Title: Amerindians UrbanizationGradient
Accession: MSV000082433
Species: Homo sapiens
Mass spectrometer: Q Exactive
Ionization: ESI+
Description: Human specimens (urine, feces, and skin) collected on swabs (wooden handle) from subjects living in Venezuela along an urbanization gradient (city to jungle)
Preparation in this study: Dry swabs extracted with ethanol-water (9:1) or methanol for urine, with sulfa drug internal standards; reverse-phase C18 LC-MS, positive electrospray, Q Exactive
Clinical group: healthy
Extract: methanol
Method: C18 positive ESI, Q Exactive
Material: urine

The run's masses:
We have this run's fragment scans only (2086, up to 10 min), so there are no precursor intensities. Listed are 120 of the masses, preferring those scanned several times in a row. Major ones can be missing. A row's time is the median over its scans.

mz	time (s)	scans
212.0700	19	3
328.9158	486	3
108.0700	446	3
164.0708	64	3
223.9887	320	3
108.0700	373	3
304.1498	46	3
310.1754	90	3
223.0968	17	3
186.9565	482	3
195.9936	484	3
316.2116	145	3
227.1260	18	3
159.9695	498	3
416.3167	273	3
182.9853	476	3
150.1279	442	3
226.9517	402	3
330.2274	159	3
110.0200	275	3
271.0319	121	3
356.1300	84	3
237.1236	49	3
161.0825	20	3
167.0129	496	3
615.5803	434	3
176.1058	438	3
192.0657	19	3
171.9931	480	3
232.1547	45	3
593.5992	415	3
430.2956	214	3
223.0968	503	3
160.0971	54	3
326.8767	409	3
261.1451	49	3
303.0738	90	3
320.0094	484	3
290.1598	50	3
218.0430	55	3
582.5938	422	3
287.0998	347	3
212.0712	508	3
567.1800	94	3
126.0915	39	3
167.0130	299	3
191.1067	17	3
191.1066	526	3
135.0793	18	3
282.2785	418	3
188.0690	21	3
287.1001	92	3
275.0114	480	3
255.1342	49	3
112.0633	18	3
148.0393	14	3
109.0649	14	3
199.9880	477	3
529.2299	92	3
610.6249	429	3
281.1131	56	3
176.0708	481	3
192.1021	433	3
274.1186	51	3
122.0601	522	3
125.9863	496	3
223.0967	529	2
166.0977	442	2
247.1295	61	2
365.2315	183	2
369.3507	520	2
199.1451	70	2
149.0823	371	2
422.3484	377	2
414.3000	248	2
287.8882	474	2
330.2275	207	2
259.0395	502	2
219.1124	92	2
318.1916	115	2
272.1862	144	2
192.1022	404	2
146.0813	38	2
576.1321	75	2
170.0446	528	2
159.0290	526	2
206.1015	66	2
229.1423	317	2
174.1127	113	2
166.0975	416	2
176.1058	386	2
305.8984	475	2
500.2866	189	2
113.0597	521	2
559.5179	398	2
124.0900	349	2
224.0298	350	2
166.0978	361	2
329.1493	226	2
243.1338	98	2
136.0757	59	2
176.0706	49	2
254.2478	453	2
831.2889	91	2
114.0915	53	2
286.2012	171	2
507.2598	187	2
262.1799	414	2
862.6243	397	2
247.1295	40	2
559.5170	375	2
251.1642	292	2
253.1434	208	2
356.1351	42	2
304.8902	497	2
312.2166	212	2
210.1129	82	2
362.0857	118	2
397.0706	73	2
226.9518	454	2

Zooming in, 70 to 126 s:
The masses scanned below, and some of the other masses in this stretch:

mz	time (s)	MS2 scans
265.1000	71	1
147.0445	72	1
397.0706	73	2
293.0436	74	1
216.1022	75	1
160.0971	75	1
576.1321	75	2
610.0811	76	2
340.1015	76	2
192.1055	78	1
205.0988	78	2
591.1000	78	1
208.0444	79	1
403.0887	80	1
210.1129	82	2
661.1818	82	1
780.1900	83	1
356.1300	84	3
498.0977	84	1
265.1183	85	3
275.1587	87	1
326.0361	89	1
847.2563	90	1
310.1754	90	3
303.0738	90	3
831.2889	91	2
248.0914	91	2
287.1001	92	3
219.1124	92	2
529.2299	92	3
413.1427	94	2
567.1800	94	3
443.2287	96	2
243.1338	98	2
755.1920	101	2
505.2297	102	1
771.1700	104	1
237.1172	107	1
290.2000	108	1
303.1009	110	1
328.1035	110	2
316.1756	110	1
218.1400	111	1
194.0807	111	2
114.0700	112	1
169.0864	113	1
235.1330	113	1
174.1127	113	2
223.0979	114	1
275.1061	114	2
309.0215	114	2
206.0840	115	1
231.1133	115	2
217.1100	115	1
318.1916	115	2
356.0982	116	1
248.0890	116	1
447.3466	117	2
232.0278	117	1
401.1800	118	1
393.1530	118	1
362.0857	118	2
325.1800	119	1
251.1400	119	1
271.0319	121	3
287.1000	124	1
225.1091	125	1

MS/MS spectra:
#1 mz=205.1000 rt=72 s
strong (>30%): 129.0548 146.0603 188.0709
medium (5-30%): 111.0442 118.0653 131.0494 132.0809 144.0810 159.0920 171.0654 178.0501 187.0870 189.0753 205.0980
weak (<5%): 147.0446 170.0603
C11H13N2O2+; most likely C11H12N2O2 as [M+H]+. No structure assigned. Estimated probability 0.90.
Peak assignments:
  205.0980: C11H13N2O2+ precursor
  188.0709: C11H10NO2+
  187.0870: C11H11N2O+
  170.0603: C11H8NO+
  159.0920: C10H11N2+
  147.0446: C9H7O2+
  146.0603: C9H8NO+
  144.0810: C10H10N+
  132.0809: C9H10N+
  131.0494: C9H7O+
  118.0653: C8H8N+
  111.0442: C6H7O2+

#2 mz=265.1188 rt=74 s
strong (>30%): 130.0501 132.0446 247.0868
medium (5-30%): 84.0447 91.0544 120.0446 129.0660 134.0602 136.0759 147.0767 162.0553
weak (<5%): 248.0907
C13H17N2O4+; most likely C13H16N2O4 as [M+H]+. No structure assigned. Estimated probability 0.79.
Possible structures for C13H16N2O4 [M+H]+ (probability):
  Phenylacetylglutamine, NC(=O)CCC(NC(=O)Cc1ccccc1)C(=O)O: 0.10
  something else: 0.90
Peak assignments:
  162.0553: C9H8NO2+
  147.0767: C5H11N2O3+
  136.0759: C8H10NO+
  134.0602: C8H8NO+
  132.0446: C8H6NO+
  130.0501: C5H8NO3+
  129.0660: C5H9N2O2+
  120.0446: C7H6NO+
  91.0544: C7H7+
  84.0447: C4H6NO+

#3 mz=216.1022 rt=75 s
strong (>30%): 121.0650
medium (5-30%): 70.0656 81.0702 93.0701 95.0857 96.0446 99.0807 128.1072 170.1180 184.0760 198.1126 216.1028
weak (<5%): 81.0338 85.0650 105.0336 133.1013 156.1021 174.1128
C13H14NO2+; most likely C13H13NO2 as [M+H]+. No structure assigned. This scan alone may not settle the call. Estimated probability 0.78.
Peak assignments:
  216.1028: C13H14NO2+ precursor
  184.0760: C12H10NO+
  133.1013: C10H13+
  121.0650: C8H9O+
  105.0336: C7H5O+
  96.0446: C5H6NO+
  95.0857: C7H11+
  93.0701: C7H9+
  85.0650: C5H9O+
  81.0702: C6H9+
  81.0338: C5H5O+
  70.0656: C4H8N+

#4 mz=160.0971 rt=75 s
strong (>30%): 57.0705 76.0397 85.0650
C7H14NO3+; most likely C7H13NO3 as [M+H]+. No structure assigned. Estimated probability 0.99. Likely class: Carboxylic acids and derivatives.
Possible structures for C7H13NO3 [M+H]+ (probability):
  Gly-C5:0, CCCCC(=O)NCC(=O)O: 0.18
  Isovalerylglycine, CC(C)CC(=O)NCC(=O)O: 0.08
  something else: 0.74
Peak assignments:
  85.0650: C5H9O+
  76.0397: C2H6NO2+
  57.0705: C4H9+

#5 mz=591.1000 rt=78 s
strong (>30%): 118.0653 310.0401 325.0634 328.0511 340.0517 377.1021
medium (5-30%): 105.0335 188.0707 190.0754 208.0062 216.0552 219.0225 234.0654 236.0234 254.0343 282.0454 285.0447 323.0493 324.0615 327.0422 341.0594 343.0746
Fragments with one fitting formula: 118.0653 C8H8N+. Formula candidates: C18H29N2O16P2+, score 0.40. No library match.

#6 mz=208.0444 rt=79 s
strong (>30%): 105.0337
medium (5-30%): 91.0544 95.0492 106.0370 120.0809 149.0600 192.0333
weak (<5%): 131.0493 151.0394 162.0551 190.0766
Fragments with one fitting formula: 120.0809 C8H10N+, 91.0544 C7H7+. No confident formula. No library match.

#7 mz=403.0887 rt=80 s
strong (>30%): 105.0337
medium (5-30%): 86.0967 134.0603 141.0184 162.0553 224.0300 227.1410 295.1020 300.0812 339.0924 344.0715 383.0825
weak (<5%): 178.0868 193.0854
Neutral losses: HF to 383.0825. Fragments with one fitting formula: 86.0967 C5H12N+. No confident formula. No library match.

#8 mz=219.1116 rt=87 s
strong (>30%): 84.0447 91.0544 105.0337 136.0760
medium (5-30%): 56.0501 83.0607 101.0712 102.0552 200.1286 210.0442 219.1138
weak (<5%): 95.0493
C12H15N2O2+; most likely C12H14N2O2 as [M+H]+. No structure assigned. Estimated probability 0.84.
Peak assignments:
  219.1138: C12H15N2O2+ precursor
  136.0760: C8H10NO+
  105.0337: C7H5O+
  102.0552: C4H8NO2+
  101.0712: C4H9N2O+
  95.0493: C6H7O+
  91.0544: C7H7+
  84.0447: C4H6NO+
  83.0607: C4H7N2+
  56.0501: C3H6N+

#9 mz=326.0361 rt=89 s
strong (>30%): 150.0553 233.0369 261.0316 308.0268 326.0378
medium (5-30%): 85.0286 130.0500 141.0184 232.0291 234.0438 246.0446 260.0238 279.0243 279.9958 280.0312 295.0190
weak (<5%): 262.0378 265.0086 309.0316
[M+H]+ of C11H11N5O3S2, probably Urothion, CSc1c(C(O)CO)sc2nc3nc(N)[nH]c(=O)c3nc12. Estimated probability 0.76.
Possible structures for C11H11N5O3S2 [M+H]+ (probability):
  Urothion, CSc1c(C(O)CO)sc2nc3nc(N)[nH]c(=O)c3nc12: 0.76
  something else: 0.24
Peak assignments:
  326.0378: C11H12N5O3S2+ precursor
  308.0268: C11H10N5O2S2+
  295.0190: C10H9N5O2S2+•
  280.0312: C10H10N5OS2+
  279.9958: C9H6N5O2S2+
  279.0243: C10H9N5OS2+•
  261.0316: C10H7N5O2S+•
  260.0238: C10H6N5O2S+
  246.0446: C10H8N5OS+
  234.0438: C9H8N5OS+
  232.0291: C9H6N5OS+
  150.0553: C8H8NO2+
  130.0500: C5H8NO3+
  85.0286: C4H5O2+

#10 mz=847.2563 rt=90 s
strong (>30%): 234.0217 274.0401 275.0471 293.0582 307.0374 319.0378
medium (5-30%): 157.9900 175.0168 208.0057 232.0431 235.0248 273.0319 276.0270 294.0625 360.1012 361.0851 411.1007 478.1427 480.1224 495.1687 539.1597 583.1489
[2M+Na]+ of C15H20N6O8; best candidate, uncertain: N6-Threonylcarbamoyladenosine, CC(O)C(NC(=O)Nc1ncnc2c1ncn2C1OC(CO)C(O)C1O)C(=O)O. Estimated probability 0.69. Likely class: Purine nucleosides. Another ion of the same compound would help confirm this.

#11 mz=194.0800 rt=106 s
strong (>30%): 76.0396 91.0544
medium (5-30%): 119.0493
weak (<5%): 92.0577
[M+H]+ of C10H11NO3, probably Phenylacetylglycine, O=C(O)CNC(=O)Cc1ccccc1. Estimated probability 0.89. Likely class: Carboxylic acids and derivatives.
Possible structures for C10H11NO3 [M+H]+ (probability):
  Phenylacetylglycine, O=C(O)CNC(=O)Cc1ccccc1: 0.89
  something else: 0.11
Peak assignments:
  119.0493: C8H7O+ (*C(=O)Cc1ccccc1)
  91.0544: C7H7+ benzyl/tropylium
  76.0396: C2H6NO2+

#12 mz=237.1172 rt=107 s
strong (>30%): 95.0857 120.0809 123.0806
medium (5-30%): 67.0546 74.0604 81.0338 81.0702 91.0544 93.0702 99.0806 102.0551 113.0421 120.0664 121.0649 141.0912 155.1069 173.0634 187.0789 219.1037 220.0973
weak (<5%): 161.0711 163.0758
Fragments with one fitting formula: 120.0809 C8H10N+, 95.0857 C7H11+, 93.0702 C7H9+, 91.0544 C7H7+, 81.0702 C6H9+, 67.0546 C5H7+. No confident formula. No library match.

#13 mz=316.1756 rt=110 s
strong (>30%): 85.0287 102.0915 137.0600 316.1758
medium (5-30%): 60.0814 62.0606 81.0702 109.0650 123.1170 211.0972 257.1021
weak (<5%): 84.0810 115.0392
Tentatively the lipid CAR 8:2;O2 (C15H25NO6, [M+H]+). Estimated probability 0.53.
Peak assignments:
  316.1758: C15H26NO6+ precursor
  257.1021: C12H17O6+
  211.0972: C11H15O4+
  137.0600: C8H9O2+
  123.1170: C9H15+
  115.0392: C5H7O3+
  109.0650: C7H9O+
  102.0915: C5H12NO+
  85.0287: C4H5O2+
  84.0810: C5H10N+
  81.0702: C6H9+
  62.0606: C2H8NO+
  60.0814: C3H10N+

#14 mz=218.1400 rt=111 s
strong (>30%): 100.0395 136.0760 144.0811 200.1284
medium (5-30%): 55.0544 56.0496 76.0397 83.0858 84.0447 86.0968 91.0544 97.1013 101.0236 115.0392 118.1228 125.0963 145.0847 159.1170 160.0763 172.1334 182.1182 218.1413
Tentative composition C10H20NO4+. Estimated probability 0.55.
Peak assignments:
  218.1413: C10H20NO4+ precursor
  200.1284: C10H18NO3+
  182.1182: C10H16NO2+
  172.1334: C9H18NO2+
  136.0760: C8H10NO+
  125.0963: C8H13O+
  118.1228: C6H16NO+
  115.0392: C5H7O3+
  101.0236: C4H5O3+
  100.0395: C4H6NO2+
  97.1013: C7H13+
  91.0544: C7H7+
  86.0968: C5H12N+
  84.0447: C4H6NO+
  83.0858: C6H11+
  76.0397: C2H6NO2+
  56.0496: C3H6N+
  55.0544: C4H7+

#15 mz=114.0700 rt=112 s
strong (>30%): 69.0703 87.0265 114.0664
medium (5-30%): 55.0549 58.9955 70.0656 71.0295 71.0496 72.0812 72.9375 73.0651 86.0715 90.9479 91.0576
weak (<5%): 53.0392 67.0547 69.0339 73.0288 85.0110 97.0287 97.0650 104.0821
Fragments with one fitting formula: 55.0549 C4H7+, 53.0392 C4H5+. No confident formula. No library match.

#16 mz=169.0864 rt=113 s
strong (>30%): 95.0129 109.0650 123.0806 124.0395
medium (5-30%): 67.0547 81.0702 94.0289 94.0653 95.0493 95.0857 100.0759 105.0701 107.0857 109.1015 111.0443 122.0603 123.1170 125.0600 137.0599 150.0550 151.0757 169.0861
C9H13O3+; most likely C9H12O3 as [M+H]+. No structure assigned. Estimated probability 0.83.
Peak assignments:
  169.0861: C9H13O3+ precursor
  151.0757: C9H11O2+
  137.0599: C8H9O2+
  125.0600: C7H9O2+
  123.0806: C8H11O+
  111.0443: C6H7O2+
  109.0650: C7H9O+
  107.0857: C8H11+
  105.0701: C8H9+
  95.0857: C7H11+
  95.0493: C6H7O+
  95.0129: C5H3O2+
  81.0702: C6H9+
  67.0547: C5H7+

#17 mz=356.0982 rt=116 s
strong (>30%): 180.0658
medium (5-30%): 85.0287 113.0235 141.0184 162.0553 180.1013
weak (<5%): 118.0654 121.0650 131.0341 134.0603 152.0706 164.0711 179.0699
C15H18NO9+; most likely C15H17NO9 as [M+H]+. No structure assigned. Estimated probability 0.82. Likely class: Organooxygen compounds.
Peak assignments:
  180.1013: C10H14NO2+
  180.0658: C9H10NO3+
  179.0699: C10H11O3+
  164.0711: C9H10NO2+
  162.0553: C9H8NO2+
  152.0706: C8H10NO2+
  141.0184: C6H5O4+
  134.0603: C8H8NO+
  131.0341: C5H7O4+
  121.0650: C8H9O+
  118.0654: C8H8N+
  113.0235: C5H5O3+
  85.0287: C4H5O2+

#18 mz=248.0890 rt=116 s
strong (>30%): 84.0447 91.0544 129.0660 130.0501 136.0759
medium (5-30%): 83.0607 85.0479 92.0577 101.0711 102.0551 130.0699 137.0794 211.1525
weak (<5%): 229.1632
Tentative composition C11H15NNaO4+. Another ion of the same compound would help confirm this. Estimated probability 0.75.
Peak assignments:
  136.0759: C8H10NO+
  130.0501: C5H8NO3+
  102.0551: C4H8NO2+
  91.0544: C7H7+
  84.0447: C4H6NO+

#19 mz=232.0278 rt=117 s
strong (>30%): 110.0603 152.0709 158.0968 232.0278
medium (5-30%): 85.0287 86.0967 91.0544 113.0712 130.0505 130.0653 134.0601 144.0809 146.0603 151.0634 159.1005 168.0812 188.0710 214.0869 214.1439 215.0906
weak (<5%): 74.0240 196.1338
C8H10NO5S+; most likely C8H9NO5S as [M+H]+. No structure assigned.

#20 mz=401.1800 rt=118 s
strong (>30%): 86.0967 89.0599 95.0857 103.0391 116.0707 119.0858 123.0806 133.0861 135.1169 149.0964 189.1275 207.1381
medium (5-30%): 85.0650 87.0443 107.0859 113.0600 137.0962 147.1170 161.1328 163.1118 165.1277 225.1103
Fragments with one fitting formula: 161.1328 C12H17+, 149.0964 C10H13O+, 147.1170 C11H15+, 135.1169 C10H15+, 119.0858 C9H11+, 116.0707 C5H10NO2+, 113.0600 C6H9O2+, 107.0859 C8H11+, 103.0391 C4H7O3+, 95.0857 C7H11+, 89.0599 C4H9O2+, 87.0443 C4H7O2+, 86.0967 C5H12N+. No confident formula. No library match.

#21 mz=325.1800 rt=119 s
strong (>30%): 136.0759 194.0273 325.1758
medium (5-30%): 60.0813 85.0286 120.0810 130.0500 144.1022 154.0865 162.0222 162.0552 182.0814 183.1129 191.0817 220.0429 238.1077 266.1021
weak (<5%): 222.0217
Fragments with one fitting formula: 120.0810 C8H10N+, 85.0286 C4H5O2+, 60.0813 C3H10N+. No confident formula. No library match.

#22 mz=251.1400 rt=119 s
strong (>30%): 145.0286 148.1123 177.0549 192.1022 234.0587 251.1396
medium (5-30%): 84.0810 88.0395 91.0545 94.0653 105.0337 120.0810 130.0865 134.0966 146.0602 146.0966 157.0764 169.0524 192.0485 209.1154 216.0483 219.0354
Tentative composition C13H19N2O3+. Estimated probability 0.61.
Peak assignments:
  251.1396: C13H19N2O3+ precursor
  192.1022: C11H14NO2+
  177.0549: C10H9O3+
  157.0764: C10H9N2+
  148.1123: C10H14N+
  146.0966: C10H12N+
  146.0602: C9H8NO+
  134.0966: C9H12N+
  130.0865: C6H12NO2+
  120.0810: C8H10N+
  105.0337: C7H5O+
  94.0653: C6H8N+
  91.0545: C7H7+
  88.0395: C3H6NO2+
  84.0810: C5H10N+

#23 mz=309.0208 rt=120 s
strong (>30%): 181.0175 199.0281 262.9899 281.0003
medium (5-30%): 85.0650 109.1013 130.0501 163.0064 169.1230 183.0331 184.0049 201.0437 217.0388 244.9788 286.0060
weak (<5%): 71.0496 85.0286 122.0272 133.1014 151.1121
Reads as calcium adduct ion (CaC11H13N2O4S+). Estimated probability 0.67.

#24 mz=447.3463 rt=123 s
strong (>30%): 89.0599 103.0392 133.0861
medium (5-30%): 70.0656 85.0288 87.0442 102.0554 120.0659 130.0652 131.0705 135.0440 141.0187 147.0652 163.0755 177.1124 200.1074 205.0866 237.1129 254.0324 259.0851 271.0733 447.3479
Tentative composition C28H47O4+. Estimated probability 0.53.
Peak assignments:
  447.3479: C28H47O4+ precursor
  237.1129: C13H17O4+
  205.0866: C12H13O3+
  163.0755: C10H11O2+
  147.0652: C6H11O4+
  141.0187: C6H5O4+
  135.0440: C8H7O2+
  131.0705: C6H11O3+
  103.0392: C4H7O3+
  87.0442: C4H7O2+
  85.0288: C4H5O2+

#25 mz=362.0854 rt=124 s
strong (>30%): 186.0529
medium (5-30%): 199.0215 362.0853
C15H17NNaO8+; most likely C15H17NO8 as [M+Na]+. No structure assigned. Estimated probability 0.77. Likely class: Organooxygen compounds.
Possible structures for C15H17NO8 [M+Na]+ (probability):
  6-Hydroxy-5-methoxyindole glucuronide, COc1cc2cc[nH]c2cc1OC1OC(C(=O)O)C(O)C(O)C1O: 0.07
  5-Hydroxy-6-methoxyindole glucuronide, COc1cc2[nH]ccc2cc1OC1OC(C(=O)O)C(O)C(O)C1O: 0.03
  something else: 0.90
Peak assignments:
  362.0853: C15H17NNaO8+ precursor
  199.0215: C6H8NaO6+
  186.0529: C9H9NNaO2+

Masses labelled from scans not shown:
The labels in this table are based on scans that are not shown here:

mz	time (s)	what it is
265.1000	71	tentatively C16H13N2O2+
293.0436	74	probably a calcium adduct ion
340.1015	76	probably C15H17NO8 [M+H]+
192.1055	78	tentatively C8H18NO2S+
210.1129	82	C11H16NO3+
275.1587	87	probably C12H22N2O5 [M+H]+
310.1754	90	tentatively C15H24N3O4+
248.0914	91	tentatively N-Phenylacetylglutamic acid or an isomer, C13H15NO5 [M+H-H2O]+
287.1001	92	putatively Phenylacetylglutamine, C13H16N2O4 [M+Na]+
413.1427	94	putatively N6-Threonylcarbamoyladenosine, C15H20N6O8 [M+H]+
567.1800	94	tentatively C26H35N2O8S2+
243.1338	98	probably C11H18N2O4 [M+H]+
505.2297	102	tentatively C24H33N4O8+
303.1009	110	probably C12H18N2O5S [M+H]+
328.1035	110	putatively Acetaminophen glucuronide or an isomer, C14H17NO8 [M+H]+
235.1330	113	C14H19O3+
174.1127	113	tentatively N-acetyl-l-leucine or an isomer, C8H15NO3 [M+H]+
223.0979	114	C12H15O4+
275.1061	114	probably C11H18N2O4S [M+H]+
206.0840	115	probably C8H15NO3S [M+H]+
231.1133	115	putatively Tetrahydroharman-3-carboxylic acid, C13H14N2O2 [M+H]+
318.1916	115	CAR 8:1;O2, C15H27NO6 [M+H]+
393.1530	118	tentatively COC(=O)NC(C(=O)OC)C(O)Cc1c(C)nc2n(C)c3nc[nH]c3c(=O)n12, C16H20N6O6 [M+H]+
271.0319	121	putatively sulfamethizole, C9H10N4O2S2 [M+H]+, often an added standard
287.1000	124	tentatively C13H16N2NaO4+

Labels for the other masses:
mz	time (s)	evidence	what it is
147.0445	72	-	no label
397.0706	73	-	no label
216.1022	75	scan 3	probably C13H13NO2 [M+H]+
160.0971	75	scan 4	probably C7H13NO3 [M+H]+
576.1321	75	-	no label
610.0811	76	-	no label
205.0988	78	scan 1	probably C11H12N2O2 [M+H]+
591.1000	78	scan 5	no label
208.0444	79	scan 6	no label
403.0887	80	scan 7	no label
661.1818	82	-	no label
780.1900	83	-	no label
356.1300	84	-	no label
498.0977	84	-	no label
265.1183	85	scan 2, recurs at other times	probably C13H16N2O4 [M+H]+ (perhaps background, or a peak's tail)
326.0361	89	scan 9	likely Urothion, C11H11N5O3S2 [M+H]+
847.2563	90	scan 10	tentatively N6-Threonylcarbamoyladenosine, C15H20N6O8 [2M+Na]+
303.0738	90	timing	probably [M+K]+ of the molecule that gives 287.1001 (putatively Phenylacetylglutamine)
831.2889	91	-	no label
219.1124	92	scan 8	probably C12H14N2O2 [M+H]+
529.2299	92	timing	probably [2M+H]+ of the molecule that gives 287.1001 (putatively Phenylacetylglutamine)
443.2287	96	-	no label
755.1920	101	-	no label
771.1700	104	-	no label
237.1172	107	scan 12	no label
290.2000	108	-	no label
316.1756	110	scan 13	tentatively CAR 8:2;O2, C15H25NO6 [M+H]+
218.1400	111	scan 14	tentatively C10H20NO4+
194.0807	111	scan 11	likely Phenylacetylglycine, C10H11NO3 [M+H]+
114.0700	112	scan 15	no label
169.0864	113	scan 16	probably C9H12O3 [M+H]+
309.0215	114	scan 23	probably a calcium adduct ion
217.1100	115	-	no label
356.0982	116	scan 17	probably C15H17NO9 [M+H]+
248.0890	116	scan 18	tentatively C11H15NNaO4+
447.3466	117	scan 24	tentatively C28H47O4+
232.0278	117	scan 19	probably C8H9NO5S [M+H]+
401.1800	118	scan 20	no label
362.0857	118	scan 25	probably C15H17NO8 [M+Na]+
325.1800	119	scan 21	no label
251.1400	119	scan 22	tentatively C13H19N2O3+
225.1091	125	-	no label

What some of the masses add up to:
- At 92 s, 3 masses probably come from one molecule, putatively Phenylacetylglutamine (C13H16N2O4): 287.1001 [M+Na]+, 303.0738 [M+K]+ and 529.2299 [2M+H]+.